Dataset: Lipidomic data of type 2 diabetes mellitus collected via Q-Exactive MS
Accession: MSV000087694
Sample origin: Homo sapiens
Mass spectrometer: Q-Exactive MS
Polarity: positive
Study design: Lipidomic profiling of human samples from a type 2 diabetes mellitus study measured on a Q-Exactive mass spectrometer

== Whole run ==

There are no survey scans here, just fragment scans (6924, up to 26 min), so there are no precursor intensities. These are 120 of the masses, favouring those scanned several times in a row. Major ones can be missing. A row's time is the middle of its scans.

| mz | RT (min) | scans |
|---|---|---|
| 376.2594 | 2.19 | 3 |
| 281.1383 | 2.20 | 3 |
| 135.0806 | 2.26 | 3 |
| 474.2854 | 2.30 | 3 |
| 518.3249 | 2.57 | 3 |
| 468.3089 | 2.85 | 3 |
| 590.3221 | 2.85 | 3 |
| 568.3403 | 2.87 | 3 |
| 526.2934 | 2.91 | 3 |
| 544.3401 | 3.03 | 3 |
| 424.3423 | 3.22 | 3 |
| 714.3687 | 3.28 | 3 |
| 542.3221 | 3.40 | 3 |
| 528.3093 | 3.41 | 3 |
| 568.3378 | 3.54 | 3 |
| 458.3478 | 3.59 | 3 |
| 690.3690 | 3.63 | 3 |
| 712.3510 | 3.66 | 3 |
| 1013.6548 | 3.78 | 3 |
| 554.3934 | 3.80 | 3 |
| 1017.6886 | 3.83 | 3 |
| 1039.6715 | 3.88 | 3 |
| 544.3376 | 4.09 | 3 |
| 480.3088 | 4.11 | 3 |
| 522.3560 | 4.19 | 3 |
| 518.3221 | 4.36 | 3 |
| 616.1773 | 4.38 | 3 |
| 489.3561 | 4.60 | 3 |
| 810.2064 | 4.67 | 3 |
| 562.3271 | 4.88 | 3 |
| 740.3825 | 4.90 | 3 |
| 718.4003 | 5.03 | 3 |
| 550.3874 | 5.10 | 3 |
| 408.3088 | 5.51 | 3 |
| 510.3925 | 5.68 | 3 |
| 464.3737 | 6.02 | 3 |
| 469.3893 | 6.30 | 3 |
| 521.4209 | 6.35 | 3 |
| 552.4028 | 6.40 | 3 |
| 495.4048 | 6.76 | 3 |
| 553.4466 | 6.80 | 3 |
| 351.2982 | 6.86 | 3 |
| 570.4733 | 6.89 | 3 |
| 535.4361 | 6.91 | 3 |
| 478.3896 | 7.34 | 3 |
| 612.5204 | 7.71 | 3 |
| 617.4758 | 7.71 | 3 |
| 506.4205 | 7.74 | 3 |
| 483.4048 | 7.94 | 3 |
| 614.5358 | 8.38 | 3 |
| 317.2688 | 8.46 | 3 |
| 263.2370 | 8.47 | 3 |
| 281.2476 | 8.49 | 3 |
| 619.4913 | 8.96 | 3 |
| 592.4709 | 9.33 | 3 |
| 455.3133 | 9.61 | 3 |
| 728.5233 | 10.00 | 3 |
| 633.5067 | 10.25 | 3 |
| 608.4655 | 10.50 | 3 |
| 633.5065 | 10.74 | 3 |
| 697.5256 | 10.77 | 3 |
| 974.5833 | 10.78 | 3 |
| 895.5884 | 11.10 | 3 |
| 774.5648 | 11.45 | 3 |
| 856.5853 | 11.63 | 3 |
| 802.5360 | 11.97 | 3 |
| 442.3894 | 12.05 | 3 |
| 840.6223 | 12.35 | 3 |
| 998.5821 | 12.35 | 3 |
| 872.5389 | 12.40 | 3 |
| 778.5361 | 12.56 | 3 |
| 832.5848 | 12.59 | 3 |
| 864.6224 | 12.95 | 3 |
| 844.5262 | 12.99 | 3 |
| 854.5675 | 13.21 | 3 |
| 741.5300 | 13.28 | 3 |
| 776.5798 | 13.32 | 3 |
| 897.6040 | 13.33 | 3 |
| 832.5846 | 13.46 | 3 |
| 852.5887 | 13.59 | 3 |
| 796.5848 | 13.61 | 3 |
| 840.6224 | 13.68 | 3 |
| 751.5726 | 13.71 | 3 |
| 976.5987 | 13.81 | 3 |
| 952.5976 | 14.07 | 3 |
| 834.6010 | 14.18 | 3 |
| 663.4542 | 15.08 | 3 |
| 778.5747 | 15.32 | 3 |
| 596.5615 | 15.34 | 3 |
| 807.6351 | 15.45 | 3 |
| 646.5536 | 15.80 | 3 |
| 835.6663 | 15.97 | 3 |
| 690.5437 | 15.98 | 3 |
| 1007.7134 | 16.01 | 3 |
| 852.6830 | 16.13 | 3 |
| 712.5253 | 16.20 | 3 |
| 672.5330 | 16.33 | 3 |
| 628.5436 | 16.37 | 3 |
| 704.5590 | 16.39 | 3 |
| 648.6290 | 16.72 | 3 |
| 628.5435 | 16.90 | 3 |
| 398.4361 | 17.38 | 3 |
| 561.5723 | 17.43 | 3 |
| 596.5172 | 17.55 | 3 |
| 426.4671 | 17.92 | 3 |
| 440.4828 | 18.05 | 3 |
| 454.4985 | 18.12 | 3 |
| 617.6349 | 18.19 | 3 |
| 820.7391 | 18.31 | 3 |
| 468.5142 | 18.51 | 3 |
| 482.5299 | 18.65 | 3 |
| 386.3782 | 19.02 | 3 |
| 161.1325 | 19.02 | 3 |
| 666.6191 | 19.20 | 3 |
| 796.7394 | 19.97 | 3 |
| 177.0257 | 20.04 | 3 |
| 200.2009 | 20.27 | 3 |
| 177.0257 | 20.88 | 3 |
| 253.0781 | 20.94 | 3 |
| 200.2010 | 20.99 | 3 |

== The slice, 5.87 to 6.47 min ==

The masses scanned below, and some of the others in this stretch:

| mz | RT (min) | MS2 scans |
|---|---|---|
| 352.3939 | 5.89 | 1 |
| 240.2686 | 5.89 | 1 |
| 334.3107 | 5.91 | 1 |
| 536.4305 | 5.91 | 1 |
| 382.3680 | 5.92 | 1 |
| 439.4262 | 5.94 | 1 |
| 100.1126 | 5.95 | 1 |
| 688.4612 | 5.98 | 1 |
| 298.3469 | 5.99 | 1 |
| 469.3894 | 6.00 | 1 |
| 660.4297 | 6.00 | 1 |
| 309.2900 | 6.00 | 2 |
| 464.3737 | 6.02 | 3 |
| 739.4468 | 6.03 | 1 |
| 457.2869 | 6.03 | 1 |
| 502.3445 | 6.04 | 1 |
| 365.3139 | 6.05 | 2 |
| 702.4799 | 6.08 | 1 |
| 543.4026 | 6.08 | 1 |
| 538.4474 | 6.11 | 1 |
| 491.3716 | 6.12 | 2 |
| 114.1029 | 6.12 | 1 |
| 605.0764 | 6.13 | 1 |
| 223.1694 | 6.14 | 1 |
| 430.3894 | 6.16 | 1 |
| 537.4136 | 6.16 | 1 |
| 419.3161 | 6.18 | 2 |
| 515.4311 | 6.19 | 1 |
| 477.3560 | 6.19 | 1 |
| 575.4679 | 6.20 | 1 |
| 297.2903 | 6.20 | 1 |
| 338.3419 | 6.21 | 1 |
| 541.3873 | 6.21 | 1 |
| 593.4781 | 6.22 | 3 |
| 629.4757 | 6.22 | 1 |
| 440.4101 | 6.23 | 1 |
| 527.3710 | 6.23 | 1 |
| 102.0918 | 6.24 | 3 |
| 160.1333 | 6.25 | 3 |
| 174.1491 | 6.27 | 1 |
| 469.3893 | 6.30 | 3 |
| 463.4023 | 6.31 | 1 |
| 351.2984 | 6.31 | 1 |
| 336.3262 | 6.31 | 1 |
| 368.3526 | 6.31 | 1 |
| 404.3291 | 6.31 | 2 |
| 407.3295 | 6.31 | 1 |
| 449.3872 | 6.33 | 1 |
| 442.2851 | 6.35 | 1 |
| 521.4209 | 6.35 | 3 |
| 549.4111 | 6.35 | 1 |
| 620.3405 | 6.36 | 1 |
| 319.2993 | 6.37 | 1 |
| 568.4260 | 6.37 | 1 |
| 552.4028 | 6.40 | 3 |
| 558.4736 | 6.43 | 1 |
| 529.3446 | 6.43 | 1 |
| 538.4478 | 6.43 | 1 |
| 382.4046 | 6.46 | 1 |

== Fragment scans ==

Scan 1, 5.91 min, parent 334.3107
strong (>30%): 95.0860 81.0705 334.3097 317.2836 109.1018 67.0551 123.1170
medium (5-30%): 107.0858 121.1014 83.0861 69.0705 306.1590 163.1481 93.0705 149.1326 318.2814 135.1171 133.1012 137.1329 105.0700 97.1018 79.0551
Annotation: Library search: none. No formula scored well. Low-mass fragments fit 149.1326 C11H17+, 137.1329 C10H17+, 135.1171 C10H15+, 123.1170 C9H15+, 121.1014 C9H13+, 109.1018 C8H13+, 107.0858 C8H11+, 105.0700 C8H9+, 97.1018 C7H13+, 95.0860 C7H11+, 93.0705 C7H9+, 83.0861 C6H11+, 81.0705 C6H9+, 69.0705 C5H9+.

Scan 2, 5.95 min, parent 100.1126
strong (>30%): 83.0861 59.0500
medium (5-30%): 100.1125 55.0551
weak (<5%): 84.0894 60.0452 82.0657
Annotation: The ion is C6H14N+. (p = 0.97).
Assigned peaks: 55.0551 C4H7+ (loss of C2H7N) | 83.0861 C6H11+ (loss of NH3) | 100.1125 C6H14N+ (precursor)

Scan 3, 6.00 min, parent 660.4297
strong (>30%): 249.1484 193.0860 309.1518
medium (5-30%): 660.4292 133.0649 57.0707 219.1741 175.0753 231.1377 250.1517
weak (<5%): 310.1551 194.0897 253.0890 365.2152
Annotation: The ion is C38H62NO6S+. (p = 0.91). Likely class: Benzene and substituted derivatives.
Assigned peaks: 57.0707 C4H9+ | 133.0649 C9H9O+ | 175.0753 C11H11O2+ | 193.0860 C11H13O3+ | 309.1518 C23H19N+• | 660.4292 C38H62NO6S+ (precursor)

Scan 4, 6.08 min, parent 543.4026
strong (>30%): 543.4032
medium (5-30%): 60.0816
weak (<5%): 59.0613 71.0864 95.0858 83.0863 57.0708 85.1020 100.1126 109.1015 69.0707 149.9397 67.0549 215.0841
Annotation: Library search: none. No formula scored well. Low-mass fragments fit 109.1015 C8H13+, 100.1126 C6H14N+, 95.0858 C7H11+, 85.1020 C6H13+, 67.0549 C5H7+.

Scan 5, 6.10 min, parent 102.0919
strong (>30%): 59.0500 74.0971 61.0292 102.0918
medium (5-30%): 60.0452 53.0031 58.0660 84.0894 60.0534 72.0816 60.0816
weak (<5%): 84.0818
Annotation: Best ion formula, uncertain: C5H12NO+. (p = 0.90).
Assigned peaks: 58.0660 C3H8N+ (loss of C2H4O) | 59.0500 C3H7O+ (loss of C2H5N) | 60.0452 C2H6NO+ (loss of C3H6) | 60.0816 C3H10N+ (loss of C2H2O) | 72.0816 C4H10N+ (loss of CH2O) | 74.0971 C4H12N+ (loss of CO) | 102.0918 C5H12NO+ (precursor)

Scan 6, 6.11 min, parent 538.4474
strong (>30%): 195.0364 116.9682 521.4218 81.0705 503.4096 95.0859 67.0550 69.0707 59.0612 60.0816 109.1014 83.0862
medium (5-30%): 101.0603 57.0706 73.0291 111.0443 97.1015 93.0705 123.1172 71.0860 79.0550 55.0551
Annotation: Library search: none. No formula scored well. Neutral losses: NH3 to 521.4218. Low-mass fragments fit 123.1172 C9H15+, 111.0443 C6H7O2+, 109.1014 C8H13+, 101.0603 C5H9O2+, 97.1015 C7H13+, 95.0859 C7H11+, 93.0705 C7H9+, 83.0862 C6H11+, 81.0705 C6H9+, 79.0550 C6H7+, 73.0291 C3H5O2+, 71.0860 C5H11+.

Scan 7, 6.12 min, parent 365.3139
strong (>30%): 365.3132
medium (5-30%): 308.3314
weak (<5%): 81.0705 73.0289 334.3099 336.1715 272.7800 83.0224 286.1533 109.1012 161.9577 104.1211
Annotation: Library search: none. No formula scored well. Low-mass fragments fit 109.1012 C8H13+, 81.0705 C6H9+, 73.0289 C3H5O2+.

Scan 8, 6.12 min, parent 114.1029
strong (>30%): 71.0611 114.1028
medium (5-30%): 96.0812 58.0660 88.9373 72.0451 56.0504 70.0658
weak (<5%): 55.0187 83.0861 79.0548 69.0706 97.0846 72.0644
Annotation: Likely formula C5H11N3 ([M+H]+, ion C5H12N3+). (p = 0.73).
Assigned peaks: 56.0504 C3H6N+ (loss of C2H6N2) | 58.0660 C3H8N+ (loss of C2H4N2) | 70.0658 C4H8N+ (loss of CH4N2) | 71.0611 C3H7N2+ (loss of C2H5N) | 114.1028 C5H12N3+ (precursor)

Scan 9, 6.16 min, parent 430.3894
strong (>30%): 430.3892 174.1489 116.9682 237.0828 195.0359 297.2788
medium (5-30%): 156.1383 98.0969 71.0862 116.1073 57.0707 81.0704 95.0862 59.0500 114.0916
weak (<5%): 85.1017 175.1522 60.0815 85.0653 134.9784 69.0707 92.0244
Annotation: Likely formula C25H51NO4 ([M+H]+, ion C25H52NO4+). (p = 0.81). Likely class: Fatty Acyls.
Chance of each structure for C25H51NO4 [M+H]+: CCCCCCCCCCCCCCCC(=O)OC(C)CN(CC(C)O)CC(C)O (in silico): 17% | other: 83%
Assigned peaks: 57.0707 C4H9+ | 59.0500 C3H7O+ | 60.0815 C3H10N+ | 71.0862 C5H11+ | 81.0704 C6H9+ | 85.0653 C5H9O+ | 85.1017 C6H13+ | 95.0862 C7H11+ | 98.0969 C6H12N+ | 114.0916 C6H12NO+ | 116.1073 C6H14NO+ | 156.1383 C9H18NO+ | 174.1489 C9H20NO2+ | 430.3892 C25H52NO4+ (precursor)

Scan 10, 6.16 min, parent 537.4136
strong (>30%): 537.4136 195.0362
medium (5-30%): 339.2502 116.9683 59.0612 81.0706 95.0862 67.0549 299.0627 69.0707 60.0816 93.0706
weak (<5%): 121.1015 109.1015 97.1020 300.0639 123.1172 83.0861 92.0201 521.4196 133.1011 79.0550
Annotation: Best ion formula, uncertain: C30H58NaO6+. This spectrum alone may not be enough to confirm it.

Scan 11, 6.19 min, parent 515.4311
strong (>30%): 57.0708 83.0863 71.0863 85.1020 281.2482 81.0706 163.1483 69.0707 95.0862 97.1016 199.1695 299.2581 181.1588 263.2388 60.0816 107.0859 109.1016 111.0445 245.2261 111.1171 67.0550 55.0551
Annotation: Best ion formula, uncertain: C30H59O6+. (p = 0.69).
Assigned peaks: 55.0551 C4H7+ | 57.0708 C4H9+ | 67.0550 C5H7+ | 69.0707 C5H9+ | 71.0863 C5H11+ | 81.0706 C6H9+ | 83.0863 C6H11+ | 85.1020 C6H13+ | 95.0862 C7H11+ | 97.1016 C7H13+ | 107.0859 C8H11+ | 109.1016 C8H13+ | 111.0445 C6H7O2+ | 111.1171 C8H15+ | 163.1483 C12H19+ | 181.1588 C12H21O+ | 199.1695 C12H23O2+ | 263.2388 C18H31O+ | 281.2482 C18H33O2+

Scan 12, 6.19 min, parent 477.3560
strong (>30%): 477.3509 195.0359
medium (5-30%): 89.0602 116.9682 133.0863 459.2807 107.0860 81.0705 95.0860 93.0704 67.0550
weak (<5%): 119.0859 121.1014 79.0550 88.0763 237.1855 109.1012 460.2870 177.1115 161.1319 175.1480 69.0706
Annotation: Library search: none. No formula scored well. Low-mass fragments fit 133.0863 C6H13O3+, 121.1014 C9H13+, 119.0859 C9H11+, 109.1012 C8H13+, 107.0860 C8H11+, 95.0860 C7H11+, 93.0704 C7H9+, 89.0602 C4H9O2+, 88.0763 C4H10NO+, 81.0705 C6H9+, 69.0706 C5H9+, 67.0550 C5H7+.

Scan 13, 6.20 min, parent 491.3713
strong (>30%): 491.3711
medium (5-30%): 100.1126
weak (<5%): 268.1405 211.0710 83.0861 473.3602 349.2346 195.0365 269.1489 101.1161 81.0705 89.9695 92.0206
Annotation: Best ion formula, uncertain: C28H52NaO5+. Another ion of the same compound would help confirm this.

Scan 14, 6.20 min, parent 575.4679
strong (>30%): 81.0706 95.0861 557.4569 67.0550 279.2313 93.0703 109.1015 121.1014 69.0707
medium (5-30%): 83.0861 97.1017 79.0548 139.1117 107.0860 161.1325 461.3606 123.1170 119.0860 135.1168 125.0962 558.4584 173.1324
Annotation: Best ion formula, uncertain: C36H63O5+.
Assigned peaks: 67.0550 C5H7+ | 69.0707 C5H9+ | 79.0548 C6H7+ | 81.0706 C6H9+ | 83.0861 C6H11+ | 93.0703 C7H9+ | 95.0861 C7H11+ | 97.1017 C7H13+ | 107.0860 C8H11+ | 109.1015 C8H13+ | 119.0860 C9H11+ | 121.1014 C9H13+ | 123.1170 C9H15+ | 125.0962 C8H13O+ | 135.1168 C10H15+ | 139.1117 C9H15O+ | 161.1325 C12H17+ | 173.1324 C13H17+

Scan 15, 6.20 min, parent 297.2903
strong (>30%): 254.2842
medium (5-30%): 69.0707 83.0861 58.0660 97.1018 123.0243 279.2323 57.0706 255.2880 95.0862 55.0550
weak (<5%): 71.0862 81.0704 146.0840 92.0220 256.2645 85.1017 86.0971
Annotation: Best ion formula, uncertain: C18H37N2O+.

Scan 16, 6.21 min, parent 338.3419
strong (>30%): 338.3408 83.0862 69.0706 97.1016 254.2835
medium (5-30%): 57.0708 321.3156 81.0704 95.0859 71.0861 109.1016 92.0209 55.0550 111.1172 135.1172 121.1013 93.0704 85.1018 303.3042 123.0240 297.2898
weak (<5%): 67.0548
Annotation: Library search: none. Candidate ion formulas, none certain: C22H44NO+, score 0.93. If right, neutral C22H43NO, [M+H]+. If C22H44NO+: fragment formulas: 321.3156 C22H41O+, 135.1172 C10H15+, 121.1013 C9H13+, 111.1172 C8H15+, 109.1016 C8H13+, 97.1016 C7H13+, 95.0859 C7H11+, 93.0704 C7H9+, 85.1018 C6H13+, 83.0862 C6H11+, 81.0704 C6H9+, 71.0861 C5H11+, 69.0706 C5H9+, 67.0548 C5H7+, 57.0708 C4H9+, 55.0550 C4H7+. Neutral losses: NH3 to 321.3156.

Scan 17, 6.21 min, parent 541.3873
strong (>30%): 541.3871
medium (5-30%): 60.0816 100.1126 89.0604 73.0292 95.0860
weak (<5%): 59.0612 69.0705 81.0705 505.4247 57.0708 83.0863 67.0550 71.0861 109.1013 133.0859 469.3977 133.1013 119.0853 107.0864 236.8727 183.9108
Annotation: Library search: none. No formula scored well. Low-mass fragments fit 133.1013 C10H13+, 109.1013 C8H13+, 107.0864 C8H11+, 100.1126 C6H14N+, 95.0860 C7H11+, 89.0604 C4H9O2+, 83.0863 C6H11+, 81.0705 C6H9+, 73.0292 C3H5O2+, 71.0861 C5H11+, 69.0705 C5H9+, 67.0550 C5H7+.

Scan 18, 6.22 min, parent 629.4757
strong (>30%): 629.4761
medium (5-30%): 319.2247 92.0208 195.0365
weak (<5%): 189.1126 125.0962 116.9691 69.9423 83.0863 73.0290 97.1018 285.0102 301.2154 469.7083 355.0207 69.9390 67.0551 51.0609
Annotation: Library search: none. No formula scored well. Low-mass fragments fit 125.0962 C8H13O+, 97.1018 C7H13+, 83.0863 C6H11+, 73.0290 C3H5O2+.

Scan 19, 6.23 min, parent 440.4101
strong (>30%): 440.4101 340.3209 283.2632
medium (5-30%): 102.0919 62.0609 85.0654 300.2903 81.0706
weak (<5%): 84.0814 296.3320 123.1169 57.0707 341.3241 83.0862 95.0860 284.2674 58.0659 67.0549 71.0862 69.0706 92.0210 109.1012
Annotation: Likely formula C27H53NO3 ([M+H]+, ion C27H54NO3+).

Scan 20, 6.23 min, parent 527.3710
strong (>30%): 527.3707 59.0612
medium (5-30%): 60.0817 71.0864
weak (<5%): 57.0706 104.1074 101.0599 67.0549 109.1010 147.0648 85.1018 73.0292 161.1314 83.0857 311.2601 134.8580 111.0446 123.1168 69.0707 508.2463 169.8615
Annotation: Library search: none. No formula scored well. Low-mass fragments fit 111.0446 C6H7O2+, 104.1074 C5H14NO+, 101.0599 C5H9O2+, 85.1018 C6H13+, 83.0857 C6H11+, 67.0549 C5H7+.

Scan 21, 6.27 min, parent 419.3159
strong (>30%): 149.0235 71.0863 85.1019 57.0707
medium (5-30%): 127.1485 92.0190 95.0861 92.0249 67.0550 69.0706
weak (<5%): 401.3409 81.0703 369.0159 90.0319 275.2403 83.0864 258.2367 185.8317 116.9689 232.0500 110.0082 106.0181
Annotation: Likely formula C26H42O4 ([M+H]+, ion C26H43O4+). (p = 0.95).
Assigned peaks: 57.0707 C4H9+ | 67.0550 C5H7+ | 69.0706 C5H9+ | 71.0863 C5H11+ | 81.0703 C6H9+ | 85.1019 C6H13+ | 95.0861 C7H11+ | 127.1485 C9H19+ | 149.0235 C8H5O3+

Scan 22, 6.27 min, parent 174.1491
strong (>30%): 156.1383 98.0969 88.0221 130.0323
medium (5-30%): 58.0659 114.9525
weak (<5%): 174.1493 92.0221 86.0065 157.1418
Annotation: The ion is C9H20NO2+. (p = 1.00).
Assigned peaks: 58.0659 C3H8N+ | 98.0969 C6H12N+ (loss of C3H8O2) | 156.1383 C9H18NO+ (loss of H2O) | 174.1493 C9H20NO2+ (precursor)

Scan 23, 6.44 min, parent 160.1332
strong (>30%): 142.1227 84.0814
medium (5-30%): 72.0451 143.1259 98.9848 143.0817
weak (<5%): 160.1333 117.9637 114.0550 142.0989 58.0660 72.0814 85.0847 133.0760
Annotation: The ion is C8H18NO2+. (p = 1.00).
Assigned peaks: 72.0451 C3H6NO+ (loss of C5H12O) | 84.0814 C5H10N+ (loss of C3H8O2) | 142.1227 C8H16NO+ (loss of H2O) | 160.1333 C8H18NO2+ (precursor)

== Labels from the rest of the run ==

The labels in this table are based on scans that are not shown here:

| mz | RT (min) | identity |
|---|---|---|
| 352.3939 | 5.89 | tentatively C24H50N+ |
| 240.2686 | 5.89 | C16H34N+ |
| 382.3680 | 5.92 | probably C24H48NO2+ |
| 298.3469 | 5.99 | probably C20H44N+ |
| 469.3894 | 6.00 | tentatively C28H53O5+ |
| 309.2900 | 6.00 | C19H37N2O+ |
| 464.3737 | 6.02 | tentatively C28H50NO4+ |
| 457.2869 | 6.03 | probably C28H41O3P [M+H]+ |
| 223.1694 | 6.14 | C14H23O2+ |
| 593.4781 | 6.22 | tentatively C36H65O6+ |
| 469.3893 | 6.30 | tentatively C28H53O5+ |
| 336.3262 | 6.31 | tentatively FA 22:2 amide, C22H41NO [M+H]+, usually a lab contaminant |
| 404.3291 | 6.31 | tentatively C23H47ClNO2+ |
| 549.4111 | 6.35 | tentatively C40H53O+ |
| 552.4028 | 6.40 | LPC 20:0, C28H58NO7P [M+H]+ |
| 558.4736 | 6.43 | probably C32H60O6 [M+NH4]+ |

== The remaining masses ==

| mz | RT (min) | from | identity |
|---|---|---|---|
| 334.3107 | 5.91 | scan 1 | unassigned |
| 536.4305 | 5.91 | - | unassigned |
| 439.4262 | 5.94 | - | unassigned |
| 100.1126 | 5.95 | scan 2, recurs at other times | C6H14N+ (perhaps background, or a peak's tail) |
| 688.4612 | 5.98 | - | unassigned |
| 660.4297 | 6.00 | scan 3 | C38H62NO6S+ |
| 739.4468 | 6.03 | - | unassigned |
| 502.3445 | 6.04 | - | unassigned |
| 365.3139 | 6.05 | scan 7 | unassigned |
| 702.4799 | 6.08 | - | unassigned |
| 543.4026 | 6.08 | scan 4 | unassigned |
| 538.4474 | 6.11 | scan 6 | unassigned |
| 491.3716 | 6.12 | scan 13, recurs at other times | tentatively C28H52NaO5+ (perhaps background, or a peak's tail) |
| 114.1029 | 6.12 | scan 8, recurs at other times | probably C5H11N3 [M+H]+ (perhaps background, or a peak's tail) |
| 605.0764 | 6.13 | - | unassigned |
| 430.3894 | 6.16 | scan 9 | probably C25H51NO4 [M+H]+ |
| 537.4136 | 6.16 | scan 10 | tentatively C30H58NaO6+ |
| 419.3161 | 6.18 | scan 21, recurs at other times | probably C26H42O4 [M+H]+ (perhaps background, or a peak's tail) |
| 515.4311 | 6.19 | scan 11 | tentatively C30H59O6+ |
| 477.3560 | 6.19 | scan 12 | unassigned |
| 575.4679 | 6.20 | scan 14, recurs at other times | tentatively C36H63O5+ (perhaps background, or a peak's tail) |
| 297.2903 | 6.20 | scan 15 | tentatively C18H37N2O+ |
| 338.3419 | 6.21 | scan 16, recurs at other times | unassigned (perhaps background, or a peak's tail) |
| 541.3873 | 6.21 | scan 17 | unassigned |
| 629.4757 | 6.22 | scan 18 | unassigned |
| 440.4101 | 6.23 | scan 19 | probably C27H53NO3 [M+H]+ |
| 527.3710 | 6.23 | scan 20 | unassigned |
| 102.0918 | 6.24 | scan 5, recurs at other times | tentatively C5H12NO+ (perhaps background, or a peak's tail) |
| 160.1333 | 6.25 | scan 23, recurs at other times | C8H18NO2+ (perhaps background, or a peak's tail) |
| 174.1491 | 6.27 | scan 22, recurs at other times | C9H20NO2+ (perhaps background, or a peak's tail) |
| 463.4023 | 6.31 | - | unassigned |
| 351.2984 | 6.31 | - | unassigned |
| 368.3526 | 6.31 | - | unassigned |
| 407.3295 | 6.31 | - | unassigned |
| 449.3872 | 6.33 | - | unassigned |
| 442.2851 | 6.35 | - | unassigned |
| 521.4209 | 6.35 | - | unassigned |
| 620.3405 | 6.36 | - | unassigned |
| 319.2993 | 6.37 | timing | probably [M+H-NH3]+ of the molecule that gives 336.3262 (tentatively FA 22:2 amide), usually a lab contaminant |
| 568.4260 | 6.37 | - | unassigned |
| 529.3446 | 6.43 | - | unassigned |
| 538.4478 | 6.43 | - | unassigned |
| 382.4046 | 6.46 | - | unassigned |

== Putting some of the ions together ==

- At 6.31 min, 2 masses probably come from one molecule, tentatively FA 22:2 amide (C22H41NO), usually a lab contaminant: 336.3262 [M+H]+ and 319.2993 [M+H-NH3]+.